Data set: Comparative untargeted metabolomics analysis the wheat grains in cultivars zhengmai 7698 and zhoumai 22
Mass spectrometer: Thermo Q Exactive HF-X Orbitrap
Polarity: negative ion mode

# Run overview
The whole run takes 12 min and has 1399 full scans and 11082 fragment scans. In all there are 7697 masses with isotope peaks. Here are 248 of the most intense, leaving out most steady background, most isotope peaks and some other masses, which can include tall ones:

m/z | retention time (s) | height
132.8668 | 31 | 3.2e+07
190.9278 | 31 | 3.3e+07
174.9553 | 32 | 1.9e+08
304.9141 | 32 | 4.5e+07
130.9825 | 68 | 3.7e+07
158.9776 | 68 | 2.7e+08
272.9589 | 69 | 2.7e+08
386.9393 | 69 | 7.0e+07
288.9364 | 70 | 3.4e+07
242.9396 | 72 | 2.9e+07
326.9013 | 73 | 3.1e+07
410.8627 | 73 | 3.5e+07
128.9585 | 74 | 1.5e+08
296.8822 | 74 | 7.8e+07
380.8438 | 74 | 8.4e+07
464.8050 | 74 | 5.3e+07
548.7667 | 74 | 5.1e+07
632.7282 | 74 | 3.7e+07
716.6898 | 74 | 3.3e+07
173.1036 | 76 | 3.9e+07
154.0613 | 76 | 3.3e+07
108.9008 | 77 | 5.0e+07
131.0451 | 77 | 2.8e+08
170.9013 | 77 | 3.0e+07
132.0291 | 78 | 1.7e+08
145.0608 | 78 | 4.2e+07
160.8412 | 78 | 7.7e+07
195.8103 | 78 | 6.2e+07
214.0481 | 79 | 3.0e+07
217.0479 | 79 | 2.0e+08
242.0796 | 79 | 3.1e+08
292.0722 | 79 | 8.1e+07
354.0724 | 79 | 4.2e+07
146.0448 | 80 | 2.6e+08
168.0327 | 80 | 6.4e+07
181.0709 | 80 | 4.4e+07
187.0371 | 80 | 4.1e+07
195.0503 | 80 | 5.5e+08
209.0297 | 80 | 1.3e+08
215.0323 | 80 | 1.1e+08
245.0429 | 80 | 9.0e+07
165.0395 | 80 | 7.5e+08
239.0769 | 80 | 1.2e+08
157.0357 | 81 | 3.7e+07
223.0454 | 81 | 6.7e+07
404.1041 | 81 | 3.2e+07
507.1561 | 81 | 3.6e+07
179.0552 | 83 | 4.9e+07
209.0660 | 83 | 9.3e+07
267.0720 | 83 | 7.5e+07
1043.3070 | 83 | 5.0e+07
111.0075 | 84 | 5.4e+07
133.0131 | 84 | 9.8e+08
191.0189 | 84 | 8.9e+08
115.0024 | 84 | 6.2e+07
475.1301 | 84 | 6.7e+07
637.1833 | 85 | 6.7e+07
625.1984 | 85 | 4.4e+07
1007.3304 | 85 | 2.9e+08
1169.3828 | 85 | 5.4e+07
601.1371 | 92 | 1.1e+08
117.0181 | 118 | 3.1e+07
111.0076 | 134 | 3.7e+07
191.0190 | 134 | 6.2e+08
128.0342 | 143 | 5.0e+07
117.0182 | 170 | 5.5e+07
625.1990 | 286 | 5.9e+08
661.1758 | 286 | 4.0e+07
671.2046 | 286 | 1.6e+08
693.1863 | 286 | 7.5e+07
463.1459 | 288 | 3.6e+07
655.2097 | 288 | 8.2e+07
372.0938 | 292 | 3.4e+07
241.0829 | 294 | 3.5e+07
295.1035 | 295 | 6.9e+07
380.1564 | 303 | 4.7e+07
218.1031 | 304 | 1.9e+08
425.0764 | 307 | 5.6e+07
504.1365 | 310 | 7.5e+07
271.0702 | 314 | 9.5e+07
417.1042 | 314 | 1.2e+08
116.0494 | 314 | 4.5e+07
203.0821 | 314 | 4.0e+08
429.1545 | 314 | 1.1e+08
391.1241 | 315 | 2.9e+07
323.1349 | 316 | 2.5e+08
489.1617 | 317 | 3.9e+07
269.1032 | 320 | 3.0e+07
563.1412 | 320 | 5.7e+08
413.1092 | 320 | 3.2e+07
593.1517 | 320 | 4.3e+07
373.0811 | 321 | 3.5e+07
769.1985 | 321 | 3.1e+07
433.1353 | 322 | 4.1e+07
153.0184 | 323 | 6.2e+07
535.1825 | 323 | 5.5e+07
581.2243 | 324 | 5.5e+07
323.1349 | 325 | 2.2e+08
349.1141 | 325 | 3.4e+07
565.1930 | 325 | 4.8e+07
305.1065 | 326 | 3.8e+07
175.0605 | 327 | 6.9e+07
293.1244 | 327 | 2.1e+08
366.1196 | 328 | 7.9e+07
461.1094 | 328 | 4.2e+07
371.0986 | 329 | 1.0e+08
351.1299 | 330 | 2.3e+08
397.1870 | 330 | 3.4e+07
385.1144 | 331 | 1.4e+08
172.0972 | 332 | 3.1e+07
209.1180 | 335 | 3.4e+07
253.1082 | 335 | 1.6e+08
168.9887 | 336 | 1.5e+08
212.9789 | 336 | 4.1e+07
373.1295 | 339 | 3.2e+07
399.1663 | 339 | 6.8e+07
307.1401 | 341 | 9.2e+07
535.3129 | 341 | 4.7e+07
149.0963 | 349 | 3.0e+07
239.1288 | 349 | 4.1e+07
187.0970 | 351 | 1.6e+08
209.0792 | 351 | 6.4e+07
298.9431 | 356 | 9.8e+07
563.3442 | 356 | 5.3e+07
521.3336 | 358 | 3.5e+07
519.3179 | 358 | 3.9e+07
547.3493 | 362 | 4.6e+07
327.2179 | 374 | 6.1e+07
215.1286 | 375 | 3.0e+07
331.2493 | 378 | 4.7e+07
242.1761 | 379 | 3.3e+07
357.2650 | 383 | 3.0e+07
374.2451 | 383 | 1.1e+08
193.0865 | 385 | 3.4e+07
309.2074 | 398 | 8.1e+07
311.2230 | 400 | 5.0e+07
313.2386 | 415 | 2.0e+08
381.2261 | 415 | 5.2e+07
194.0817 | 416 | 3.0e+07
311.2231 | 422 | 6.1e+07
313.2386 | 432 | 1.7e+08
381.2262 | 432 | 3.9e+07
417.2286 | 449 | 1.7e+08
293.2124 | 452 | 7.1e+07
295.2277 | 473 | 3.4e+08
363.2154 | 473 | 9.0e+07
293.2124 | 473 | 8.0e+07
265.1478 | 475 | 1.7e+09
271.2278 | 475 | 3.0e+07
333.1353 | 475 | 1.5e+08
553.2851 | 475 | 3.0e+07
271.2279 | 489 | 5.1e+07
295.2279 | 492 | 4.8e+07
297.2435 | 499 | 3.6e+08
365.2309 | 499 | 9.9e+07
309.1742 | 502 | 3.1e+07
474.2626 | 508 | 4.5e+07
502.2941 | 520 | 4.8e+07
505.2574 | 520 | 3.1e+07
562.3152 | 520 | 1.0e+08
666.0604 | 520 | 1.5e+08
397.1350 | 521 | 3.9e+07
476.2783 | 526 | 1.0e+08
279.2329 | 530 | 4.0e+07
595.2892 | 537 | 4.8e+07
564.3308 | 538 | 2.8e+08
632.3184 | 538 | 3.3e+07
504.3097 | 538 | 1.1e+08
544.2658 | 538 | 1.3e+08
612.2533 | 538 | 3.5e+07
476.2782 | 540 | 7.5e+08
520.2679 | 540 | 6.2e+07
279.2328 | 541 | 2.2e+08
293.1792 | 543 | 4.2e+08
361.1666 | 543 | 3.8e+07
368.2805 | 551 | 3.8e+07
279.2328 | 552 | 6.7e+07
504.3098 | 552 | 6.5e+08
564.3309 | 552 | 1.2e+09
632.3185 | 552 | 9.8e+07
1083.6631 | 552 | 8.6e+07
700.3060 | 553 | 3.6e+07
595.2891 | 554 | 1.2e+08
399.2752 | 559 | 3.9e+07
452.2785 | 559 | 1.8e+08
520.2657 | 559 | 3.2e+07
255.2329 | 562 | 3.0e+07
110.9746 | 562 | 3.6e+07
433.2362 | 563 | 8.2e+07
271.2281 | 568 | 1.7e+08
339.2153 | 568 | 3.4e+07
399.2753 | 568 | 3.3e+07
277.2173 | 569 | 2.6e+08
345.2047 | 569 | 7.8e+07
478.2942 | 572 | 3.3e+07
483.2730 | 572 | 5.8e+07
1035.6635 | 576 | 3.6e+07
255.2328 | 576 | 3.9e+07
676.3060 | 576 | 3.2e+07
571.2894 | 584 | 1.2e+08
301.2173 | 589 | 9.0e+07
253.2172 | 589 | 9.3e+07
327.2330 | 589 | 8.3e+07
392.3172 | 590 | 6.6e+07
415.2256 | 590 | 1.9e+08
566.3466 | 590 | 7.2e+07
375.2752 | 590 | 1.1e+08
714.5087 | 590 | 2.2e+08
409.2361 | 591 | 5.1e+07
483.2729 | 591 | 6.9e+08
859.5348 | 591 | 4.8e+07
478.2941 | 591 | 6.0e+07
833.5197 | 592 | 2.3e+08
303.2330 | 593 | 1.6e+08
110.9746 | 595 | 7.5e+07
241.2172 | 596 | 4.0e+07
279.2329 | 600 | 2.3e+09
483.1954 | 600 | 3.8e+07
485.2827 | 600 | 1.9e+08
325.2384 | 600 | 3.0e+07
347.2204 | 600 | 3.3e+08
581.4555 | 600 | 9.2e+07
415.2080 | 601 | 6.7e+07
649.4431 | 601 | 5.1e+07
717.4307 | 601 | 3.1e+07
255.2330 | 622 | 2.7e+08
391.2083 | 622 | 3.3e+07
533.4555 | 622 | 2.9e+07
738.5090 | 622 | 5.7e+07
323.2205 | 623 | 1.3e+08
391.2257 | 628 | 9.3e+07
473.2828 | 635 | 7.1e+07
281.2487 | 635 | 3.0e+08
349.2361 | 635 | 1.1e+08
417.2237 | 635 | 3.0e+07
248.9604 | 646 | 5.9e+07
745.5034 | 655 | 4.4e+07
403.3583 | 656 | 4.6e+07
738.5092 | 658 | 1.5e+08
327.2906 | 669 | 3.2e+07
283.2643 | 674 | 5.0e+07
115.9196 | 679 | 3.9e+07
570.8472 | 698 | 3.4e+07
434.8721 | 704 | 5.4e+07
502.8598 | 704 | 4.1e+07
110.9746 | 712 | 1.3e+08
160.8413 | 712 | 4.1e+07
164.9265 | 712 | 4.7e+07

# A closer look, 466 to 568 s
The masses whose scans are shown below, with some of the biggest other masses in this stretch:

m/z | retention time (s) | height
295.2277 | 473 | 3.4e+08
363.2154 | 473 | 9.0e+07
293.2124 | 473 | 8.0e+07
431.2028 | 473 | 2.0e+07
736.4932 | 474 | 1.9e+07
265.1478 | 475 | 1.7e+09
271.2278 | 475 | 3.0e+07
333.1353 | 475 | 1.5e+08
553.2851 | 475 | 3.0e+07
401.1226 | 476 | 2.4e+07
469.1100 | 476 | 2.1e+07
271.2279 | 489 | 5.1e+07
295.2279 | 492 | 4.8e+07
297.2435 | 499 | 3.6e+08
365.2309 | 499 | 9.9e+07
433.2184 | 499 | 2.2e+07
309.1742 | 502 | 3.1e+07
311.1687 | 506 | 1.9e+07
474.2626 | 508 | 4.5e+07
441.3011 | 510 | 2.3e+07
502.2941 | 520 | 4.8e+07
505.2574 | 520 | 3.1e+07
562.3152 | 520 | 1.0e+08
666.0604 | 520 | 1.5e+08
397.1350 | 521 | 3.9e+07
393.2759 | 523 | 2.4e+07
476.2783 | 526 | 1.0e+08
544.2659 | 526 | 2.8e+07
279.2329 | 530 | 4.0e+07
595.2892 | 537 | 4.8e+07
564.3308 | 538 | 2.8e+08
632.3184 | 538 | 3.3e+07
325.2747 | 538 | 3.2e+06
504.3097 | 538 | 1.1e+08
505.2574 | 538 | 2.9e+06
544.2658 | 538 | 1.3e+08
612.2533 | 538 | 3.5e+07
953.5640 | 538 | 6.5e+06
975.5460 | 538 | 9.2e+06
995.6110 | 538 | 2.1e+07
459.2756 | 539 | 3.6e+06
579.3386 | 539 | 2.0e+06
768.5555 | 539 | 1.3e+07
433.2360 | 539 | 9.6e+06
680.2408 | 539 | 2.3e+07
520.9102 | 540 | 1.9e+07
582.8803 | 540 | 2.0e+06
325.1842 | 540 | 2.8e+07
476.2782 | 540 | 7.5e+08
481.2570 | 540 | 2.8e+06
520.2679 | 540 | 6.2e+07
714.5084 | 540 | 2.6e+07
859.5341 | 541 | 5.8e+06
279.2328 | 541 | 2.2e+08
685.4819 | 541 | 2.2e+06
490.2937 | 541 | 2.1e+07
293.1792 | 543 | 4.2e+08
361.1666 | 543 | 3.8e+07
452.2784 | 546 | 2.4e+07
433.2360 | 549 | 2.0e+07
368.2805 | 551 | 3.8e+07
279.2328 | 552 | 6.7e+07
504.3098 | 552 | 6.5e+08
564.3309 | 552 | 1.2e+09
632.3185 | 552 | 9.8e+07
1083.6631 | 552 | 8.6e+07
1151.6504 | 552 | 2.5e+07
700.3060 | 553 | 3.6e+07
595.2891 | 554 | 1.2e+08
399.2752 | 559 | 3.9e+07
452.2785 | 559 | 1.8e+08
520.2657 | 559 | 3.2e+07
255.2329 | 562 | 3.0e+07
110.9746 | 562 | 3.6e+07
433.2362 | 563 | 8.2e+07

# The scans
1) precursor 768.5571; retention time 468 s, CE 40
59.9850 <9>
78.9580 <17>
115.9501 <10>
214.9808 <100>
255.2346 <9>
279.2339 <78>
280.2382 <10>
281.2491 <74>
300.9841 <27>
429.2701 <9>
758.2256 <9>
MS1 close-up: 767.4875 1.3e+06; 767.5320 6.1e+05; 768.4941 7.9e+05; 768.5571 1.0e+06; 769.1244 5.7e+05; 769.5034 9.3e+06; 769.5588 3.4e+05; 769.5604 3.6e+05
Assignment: The ion is C43H79NO8P-. A better scan would help confirm this. The spectrum may be mixed.

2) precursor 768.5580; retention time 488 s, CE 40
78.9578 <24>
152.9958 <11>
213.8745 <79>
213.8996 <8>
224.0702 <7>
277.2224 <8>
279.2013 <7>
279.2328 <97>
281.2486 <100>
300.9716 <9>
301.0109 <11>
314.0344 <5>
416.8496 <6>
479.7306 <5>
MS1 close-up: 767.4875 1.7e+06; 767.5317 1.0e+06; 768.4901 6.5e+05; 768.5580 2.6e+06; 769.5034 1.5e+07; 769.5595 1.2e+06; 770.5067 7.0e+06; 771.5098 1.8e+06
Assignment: The ion is C43H79NO8P-. A better scan would help confirm this.

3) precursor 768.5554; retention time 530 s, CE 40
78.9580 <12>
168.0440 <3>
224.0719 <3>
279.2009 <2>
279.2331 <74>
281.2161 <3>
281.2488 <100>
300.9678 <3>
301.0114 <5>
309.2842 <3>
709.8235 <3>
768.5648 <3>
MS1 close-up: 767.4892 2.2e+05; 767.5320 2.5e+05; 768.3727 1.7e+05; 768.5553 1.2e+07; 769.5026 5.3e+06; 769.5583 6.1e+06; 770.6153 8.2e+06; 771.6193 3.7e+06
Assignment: Ion formula probably C43H79NO8P-. Another ion of the same compound would help confirm this.

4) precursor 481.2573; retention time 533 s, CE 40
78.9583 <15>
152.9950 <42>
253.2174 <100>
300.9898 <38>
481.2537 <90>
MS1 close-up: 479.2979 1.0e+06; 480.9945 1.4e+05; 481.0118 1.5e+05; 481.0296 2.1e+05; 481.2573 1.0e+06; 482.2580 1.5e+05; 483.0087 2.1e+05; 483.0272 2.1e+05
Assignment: The ion is C22H42O9P-.

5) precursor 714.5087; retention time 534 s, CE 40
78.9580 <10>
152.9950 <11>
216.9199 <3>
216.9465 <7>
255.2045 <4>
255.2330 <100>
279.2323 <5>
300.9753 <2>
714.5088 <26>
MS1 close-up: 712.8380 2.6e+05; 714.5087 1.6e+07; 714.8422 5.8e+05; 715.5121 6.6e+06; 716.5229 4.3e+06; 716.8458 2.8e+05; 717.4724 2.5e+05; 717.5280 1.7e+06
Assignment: The ion is C39H73NO8P-. A better scan would help confirm this.

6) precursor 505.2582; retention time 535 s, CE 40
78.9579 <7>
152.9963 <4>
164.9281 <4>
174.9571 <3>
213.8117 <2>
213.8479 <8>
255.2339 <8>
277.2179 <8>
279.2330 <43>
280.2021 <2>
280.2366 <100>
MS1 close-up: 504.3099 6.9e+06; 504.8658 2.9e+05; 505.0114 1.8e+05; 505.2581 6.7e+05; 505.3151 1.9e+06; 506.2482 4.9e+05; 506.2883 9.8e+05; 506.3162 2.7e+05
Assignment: The ion is C24H42O9P-. A better scan would help confirm this. The spectrum may be mixed.

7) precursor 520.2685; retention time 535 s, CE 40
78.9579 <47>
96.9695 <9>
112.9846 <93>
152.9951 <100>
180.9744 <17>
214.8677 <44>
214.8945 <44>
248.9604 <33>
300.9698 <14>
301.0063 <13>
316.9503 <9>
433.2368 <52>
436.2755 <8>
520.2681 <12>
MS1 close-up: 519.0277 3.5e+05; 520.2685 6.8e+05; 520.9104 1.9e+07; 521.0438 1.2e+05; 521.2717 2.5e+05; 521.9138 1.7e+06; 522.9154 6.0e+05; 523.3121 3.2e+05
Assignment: Ion C24H43NO9P-, likely [M-H]- of C24H44NO9P; structure open. The spectrum may be mixed.

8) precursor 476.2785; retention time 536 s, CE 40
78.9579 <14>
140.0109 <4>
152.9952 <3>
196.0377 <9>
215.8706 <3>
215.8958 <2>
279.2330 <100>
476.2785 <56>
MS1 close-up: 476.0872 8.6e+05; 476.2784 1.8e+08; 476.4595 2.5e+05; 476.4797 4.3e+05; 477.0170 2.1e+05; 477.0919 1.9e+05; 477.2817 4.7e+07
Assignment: LPE 18:2, C23H44NO7P, [M-H]-; lysophosphatidylethanolamine by its class-specific fragments.
Fragment ions: 78.9579 O3P-; 140.0109 C2H7NO4P-; 196.0377 C5H11NO5P-; 476.2785 C23H43NO7P- precursor

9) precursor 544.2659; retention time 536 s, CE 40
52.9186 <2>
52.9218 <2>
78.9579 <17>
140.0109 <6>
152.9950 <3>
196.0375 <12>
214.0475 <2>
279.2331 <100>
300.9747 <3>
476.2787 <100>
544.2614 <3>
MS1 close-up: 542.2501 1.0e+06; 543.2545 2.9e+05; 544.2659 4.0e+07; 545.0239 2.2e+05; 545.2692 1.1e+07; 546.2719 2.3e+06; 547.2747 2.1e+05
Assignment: Comes out with scan 8, and together they fit one molecule, C23H44NO7P, as [M-H]- there and [M-H+HCOONa]- here. So this ion is probably C24H44NNaO9P-.

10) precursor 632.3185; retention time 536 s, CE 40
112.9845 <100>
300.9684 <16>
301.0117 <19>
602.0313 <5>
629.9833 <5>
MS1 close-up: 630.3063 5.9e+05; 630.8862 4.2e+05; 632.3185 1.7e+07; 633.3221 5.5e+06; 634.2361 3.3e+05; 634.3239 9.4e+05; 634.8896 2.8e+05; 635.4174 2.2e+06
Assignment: The ion is C28H52NNaO11P-. Another ion of the same compound would help confirm this. (p = 0.98).
Fragment ions: 112.9845 C2H2NaO4-

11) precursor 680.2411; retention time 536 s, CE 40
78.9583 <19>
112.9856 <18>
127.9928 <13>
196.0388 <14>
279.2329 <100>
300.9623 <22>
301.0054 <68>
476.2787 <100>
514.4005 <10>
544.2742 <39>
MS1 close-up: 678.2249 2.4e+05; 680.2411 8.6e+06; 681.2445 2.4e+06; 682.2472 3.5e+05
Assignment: No annotation.

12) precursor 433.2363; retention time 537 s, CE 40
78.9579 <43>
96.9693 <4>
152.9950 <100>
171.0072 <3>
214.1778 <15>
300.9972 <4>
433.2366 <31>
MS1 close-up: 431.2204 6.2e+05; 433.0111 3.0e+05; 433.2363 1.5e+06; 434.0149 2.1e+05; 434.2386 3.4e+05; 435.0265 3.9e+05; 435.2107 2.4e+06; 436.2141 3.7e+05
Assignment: The ion is C21H38O7P-. (p = 1.00). Likely class: Glycerophospholipids.
Fragment ions: 78.9579 O3P-; 152.9950 C3H6O5P-; 433.2366 C21H38O7P- precursor

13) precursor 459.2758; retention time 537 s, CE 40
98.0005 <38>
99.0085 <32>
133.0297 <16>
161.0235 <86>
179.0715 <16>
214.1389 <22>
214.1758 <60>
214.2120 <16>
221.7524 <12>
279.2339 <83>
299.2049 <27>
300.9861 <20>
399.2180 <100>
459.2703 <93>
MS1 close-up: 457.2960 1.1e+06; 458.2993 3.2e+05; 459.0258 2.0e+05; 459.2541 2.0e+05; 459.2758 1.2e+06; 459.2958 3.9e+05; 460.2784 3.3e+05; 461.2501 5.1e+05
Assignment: No annotation.

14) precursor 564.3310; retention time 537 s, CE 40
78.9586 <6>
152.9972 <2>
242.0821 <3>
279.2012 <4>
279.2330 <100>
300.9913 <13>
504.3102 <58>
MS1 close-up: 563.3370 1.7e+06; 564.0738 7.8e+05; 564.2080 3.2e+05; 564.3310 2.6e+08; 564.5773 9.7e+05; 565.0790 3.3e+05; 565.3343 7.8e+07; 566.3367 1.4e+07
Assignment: The ion is C27H51NO9P-.

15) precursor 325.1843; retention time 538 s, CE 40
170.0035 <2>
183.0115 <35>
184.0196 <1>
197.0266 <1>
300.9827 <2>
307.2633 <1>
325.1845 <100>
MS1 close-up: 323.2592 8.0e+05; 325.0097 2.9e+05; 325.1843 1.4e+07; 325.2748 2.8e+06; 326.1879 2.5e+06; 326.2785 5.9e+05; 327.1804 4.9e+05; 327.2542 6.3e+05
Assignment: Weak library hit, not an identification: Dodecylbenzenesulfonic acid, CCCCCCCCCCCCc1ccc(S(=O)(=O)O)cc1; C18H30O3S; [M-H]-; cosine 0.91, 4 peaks. Ranked ion formulas (unconfirmed): C18H29O3S- 0.59. If right, neutral C18H30O3S, [M-H]-.

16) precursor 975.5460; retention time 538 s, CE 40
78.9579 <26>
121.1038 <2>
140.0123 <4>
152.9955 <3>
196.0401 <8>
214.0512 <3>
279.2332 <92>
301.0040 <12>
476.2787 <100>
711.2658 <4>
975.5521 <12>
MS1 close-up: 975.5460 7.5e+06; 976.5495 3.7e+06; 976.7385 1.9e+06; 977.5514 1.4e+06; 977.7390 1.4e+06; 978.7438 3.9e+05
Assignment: Appears at about the same time as scan 8, and the two masses fit one molecule, C23H44NO7P, as [M-H]- there and [2M+Na-2H]- here. From this scan alone: Tentatively the lipid PI 36:2 (C45H83O13P, [M+CF3COO]-). Another ion of the same compound would help confirm this. (p = 0.53).
Fragment ions: 78.9579 O3P-; 279.2332 C15H32FO3-

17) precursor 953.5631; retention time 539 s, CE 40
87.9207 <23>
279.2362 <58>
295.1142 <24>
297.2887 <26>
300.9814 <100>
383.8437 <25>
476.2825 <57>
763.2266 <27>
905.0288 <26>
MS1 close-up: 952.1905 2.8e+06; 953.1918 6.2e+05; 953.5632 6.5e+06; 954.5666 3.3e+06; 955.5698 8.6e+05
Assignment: Elutes with scan 8, and together they fit one molecule, C23H44NO7P, as [M-H]- there and [2M-H]- here. Tentatively the lipid LPE 18:2 (C23H44NO7P, [2M-H]-). Another ion of the same compound would help confirm this. (p = 0.59).
Fragment ions: 297.2887 C18H37N2O-

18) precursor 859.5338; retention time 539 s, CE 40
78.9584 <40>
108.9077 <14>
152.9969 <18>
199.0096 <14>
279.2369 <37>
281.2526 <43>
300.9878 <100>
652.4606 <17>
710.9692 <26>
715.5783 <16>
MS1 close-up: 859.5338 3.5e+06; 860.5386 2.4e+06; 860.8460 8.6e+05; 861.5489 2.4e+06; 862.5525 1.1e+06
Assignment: Ion formula probably C45H80O13P-. A better scan would help confirm this.

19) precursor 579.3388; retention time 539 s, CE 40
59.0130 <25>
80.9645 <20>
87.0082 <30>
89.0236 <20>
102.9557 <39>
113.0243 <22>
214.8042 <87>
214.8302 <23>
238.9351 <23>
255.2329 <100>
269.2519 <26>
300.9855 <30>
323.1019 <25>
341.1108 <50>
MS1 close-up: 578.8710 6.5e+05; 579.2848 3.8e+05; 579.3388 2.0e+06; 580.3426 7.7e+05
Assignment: Ion C28H51O12-, likely [M-H]- of C28H52O12; structure open.

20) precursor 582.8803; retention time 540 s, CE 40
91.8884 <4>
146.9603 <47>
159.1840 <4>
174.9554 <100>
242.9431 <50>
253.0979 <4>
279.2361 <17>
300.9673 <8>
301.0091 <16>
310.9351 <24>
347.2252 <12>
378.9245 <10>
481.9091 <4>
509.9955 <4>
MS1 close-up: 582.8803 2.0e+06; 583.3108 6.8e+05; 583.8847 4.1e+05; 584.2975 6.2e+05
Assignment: Likely inorganic or metal-containing ion. (p = 0.80)

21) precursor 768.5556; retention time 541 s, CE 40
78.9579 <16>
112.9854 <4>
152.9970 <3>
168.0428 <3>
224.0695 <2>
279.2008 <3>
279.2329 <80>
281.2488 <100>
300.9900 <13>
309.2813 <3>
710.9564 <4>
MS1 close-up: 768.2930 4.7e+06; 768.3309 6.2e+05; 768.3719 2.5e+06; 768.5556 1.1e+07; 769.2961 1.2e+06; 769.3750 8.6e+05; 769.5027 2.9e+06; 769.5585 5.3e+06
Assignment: The ion is C43H79NO8P-. Another ion of the same compound would help confirm this.

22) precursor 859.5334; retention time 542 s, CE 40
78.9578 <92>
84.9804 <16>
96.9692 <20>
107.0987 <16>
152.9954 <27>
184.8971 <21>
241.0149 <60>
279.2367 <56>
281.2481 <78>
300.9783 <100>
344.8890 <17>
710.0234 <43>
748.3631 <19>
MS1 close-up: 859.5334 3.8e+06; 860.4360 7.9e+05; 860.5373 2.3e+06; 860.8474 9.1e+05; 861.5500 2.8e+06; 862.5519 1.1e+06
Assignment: The ion is C45H80O13P-.

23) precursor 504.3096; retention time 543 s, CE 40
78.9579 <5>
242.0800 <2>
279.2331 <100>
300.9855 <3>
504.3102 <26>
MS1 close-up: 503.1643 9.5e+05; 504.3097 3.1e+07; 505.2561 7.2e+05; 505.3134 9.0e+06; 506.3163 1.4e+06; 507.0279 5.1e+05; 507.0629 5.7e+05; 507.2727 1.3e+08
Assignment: The ion is C25H47NO7P-. Another ion of the same compound would help confirm this.

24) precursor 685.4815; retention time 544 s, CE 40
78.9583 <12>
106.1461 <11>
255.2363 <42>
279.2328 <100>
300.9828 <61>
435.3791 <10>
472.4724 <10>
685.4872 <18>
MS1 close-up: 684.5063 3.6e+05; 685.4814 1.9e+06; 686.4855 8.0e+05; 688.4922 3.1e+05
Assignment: The ion is C38H70O8P-.

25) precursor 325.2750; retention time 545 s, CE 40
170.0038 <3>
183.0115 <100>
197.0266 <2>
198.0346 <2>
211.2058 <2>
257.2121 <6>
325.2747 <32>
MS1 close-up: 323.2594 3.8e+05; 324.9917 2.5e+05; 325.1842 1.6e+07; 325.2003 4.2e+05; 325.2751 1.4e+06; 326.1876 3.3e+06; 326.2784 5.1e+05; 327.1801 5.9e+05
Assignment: Ion formula probably C20H37O3-. The spectrum may be mixed.

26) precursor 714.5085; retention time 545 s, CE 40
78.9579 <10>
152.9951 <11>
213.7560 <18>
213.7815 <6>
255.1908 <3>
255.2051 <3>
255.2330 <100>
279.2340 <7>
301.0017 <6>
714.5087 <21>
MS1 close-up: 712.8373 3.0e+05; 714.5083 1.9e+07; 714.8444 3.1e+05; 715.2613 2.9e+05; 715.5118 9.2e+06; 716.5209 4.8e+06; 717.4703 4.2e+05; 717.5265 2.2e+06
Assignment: The ion is C39H73NO8P-. A better scan would help confirm this.

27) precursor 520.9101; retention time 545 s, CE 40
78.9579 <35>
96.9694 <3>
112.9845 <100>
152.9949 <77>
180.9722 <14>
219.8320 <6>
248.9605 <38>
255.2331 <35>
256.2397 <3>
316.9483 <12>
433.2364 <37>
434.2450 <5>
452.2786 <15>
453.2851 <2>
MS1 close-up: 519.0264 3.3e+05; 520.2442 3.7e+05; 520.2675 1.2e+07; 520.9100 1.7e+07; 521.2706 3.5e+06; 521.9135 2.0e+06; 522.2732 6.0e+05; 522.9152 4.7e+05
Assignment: Likely inorganic or metal-containing ion. (p = 0.80) The spectrum may be mixed.

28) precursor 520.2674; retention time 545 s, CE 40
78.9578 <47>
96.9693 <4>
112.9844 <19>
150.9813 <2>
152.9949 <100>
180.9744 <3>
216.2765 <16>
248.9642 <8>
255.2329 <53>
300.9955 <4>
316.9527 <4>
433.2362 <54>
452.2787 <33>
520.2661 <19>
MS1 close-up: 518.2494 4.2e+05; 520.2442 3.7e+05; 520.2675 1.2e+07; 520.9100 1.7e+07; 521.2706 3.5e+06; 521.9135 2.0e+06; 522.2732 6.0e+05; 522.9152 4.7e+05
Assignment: Tentatively the lipid LPS 18:2 (C24H44NO9P, [M-H]-). The spectrum may be mixed.

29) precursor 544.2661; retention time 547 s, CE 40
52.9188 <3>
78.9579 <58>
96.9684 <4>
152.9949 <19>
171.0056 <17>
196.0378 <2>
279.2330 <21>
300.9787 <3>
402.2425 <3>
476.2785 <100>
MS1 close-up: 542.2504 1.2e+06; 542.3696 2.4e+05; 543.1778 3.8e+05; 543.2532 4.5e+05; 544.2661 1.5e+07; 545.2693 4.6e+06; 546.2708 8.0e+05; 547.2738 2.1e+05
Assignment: Comes out with scan 8, and together they fit one molecule, C23H44NO7P, as [M-H]- there and [M-H+HCOONa]- here. The ion is then C24H44NNaO9P-.

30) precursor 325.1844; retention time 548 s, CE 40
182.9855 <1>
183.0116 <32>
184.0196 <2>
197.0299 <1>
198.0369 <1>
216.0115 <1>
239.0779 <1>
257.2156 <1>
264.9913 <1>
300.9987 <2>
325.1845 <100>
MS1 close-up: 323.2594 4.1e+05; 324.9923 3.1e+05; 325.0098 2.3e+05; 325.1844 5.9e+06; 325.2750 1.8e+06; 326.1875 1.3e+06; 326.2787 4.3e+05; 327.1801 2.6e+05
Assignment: Ranked ion formulas (unconfirmed): C18H29O3S- 0.37.

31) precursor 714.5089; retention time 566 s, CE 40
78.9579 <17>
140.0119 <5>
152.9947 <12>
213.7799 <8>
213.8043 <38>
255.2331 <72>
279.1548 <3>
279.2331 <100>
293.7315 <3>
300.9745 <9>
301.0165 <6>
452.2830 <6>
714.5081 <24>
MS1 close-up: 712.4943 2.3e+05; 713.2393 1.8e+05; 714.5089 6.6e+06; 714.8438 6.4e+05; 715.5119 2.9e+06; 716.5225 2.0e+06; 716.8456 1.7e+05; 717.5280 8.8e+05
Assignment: Fragments are those of a phosphatidylethanolamine. Mass fits PE 16:0_18:2, C39H74NO8P, as [M-H]-. Double-bond positions are not determined.
Fragment ions: 78.9579 O3P-; 140.0119 C2H7NO4P-; 152.9947 C3H6O5P-; 714.5081 C39H73NO8P- precursor

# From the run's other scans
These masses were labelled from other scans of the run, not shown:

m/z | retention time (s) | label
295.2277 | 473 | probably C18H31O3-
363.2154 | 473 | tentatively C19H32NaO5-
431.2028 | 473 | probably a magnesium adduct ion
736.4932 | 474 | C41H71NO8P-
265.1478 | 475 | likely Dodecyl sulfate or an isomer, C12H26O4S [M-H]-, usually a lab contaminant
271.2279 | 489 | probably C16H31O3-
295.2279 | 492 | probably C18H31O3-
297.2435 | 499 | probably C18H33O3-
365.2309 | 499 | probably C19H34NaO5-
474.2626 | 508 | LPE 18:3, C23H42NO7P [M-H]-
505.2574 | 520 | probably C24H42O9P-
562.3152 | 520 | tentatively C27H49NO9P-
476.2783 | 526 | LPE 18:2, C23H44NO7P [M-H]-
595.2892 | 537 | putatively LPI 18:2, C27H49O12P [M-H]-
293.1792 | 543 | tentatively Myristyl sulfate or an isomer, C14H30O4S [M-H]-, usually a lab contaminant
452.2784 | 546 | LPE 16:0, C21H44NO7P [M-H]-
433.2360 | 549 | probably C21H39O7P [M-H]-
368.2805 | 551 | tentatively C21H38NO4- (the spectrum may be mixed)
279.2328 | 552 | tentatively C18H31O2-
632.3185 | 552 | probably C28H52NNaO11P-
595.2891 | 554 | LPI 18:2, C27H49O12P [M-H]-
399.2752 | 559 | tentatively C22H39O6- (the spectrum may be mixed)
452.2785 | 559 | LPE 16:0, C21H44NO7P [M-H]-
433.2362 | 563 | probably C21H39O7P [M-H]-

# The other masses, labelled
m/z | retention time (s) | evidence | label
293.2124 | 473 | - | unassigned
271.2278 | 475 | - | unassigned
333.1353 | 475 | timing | probably [M-H+HCOONa]- of the molecule that gives 265.1478 (likely Dodecyl sulfate or an isomer), usually a lab contaminant
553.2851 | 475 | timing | probably [2M+Na-2H]- of the molecule that gives 265.1478 (likely Dodecyl sulfate or an isomer), usually a lab contaminant
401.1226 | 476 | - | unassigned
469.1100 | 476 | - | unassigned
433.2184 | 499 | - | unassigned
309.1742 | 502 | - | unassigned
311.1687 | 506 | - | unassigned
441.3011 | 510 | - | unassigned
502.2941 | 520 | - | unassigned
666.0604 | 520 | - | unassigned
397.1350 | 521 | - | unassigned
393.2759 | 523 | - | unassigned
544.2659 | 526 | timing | probably [M-H+HCOONa]- of the molecule that gives 476.2783 (LPE 18:2)
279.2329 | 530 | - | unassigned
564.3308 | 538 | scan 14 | probably C27H51NO9P-
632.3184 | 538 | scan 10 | probably C28H52NNaO11P-
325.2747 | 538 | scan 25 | tentatively C20H37O3- (the spectrum may be mixed)
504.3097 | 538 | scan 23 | probably C25H47NO7P-
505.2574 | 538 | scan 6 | probably C24H42O9P- (the spectrum may be mixed)
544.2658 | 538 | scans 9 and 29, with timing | probably [M-H+HCOONa]- of the molecule that gives 476.2782 (LPE 18:2)
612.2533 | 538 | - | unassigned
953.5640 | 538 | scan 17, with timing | probably [2M-H]- of the molecule that gives 476.2782 (LPE 18:2)
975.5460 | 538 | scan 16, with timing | tentatively PI 36:2, C45H83O13P [M+CF3COO]-, though it may just be [2M+Na-2H]- of the molecule that gives 476.2782 (LPE 18:2)
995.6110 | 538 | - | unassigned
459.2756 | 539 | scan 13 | unassigned
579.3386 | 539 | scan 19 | probably C28H52O12 [M-H]-
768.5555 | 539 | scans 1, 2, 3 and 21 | probably C43H79NO8P- (the spectrum may be mixed)
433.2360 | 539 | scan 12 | C21H38O7P-
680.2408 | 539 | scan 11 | unassigned
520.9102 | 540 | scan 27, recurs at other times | probably an inorganic or metal-containing ion (perhaps background, or a peak's tail)
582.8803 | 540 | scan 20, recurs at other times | probably an inorganic or metal-containing ion (perhaps background, or a peak's tail)
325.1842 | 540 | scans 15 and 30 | unassigned
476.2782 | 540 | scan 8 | LPE 18:2, C23H44NO7P [M-H]-
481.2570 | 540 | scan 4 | probably C22H42O9P-
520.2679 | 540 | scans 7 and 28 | tentatively LPS 18:2, C24H44NO9P [M-H]- (the spectrum may be mixed)
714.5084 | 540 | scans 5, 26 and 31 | PE 16:0_18:2, C39H74NO8P [M-H]-
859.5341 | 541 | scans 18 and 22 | tentatively C45H80O13P-
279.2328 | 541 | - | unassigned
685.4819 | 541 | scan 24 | probably C38H70O8P-
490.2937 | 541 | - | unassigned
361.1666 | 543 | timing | probably [M-H+HCOONa]- of the molecule that gives 293.1792 (tentatively Myristyl sulfate or an isomer), usually a lab contaminant
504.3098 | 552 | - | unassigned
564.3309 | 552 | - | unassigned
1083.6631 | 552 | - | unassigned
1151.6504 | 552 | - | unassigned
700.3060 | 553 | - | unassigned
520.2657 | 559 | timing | probably [M-H+HCOONa]- of the molecule that gives 452.2785 (LPE 16:0)
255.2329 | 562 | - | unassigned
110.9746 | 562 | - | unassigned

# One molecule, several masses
- At 475 s, 3 masses probably come from one molecule, likely Dodecyl sulfate or an isomer (C12H26O4S), usually a lab contaminant: 265.1478 [M-H]-, 333.1353 [M-H+HCOONa]- and 553.2851 [2M+Na-2H]-.
- At 526 s, 2 masses probably come from one molecule, LPE 18:2 (C23H44NO7P): 476.2783 [M-H]- and 544.2659 [M-H+HCOONa]-.
- At 540 s, 3 masses probably come from one molecule, LPE 18:2 (C23H44NO7P): 476.2782 [M-H]-, 544.2658 [M-H+HCOONa]- and 953.5640 [2M-H]-.
- At 543 s, 2 masses probably come from one molecule, tentatively Myristyl sulfate or an isomer (C14H30O4S), usually a lab contaminant: 293.1792 [M-H]- and 361.1666 [M-H+HCOONa]-.
- At 559 s, 2 masses probably come from one molecule, LPE 16:0 (C21H44NO7P): 452.2785 [M-H]- and 520.2657 [M-H+HCOONa]-.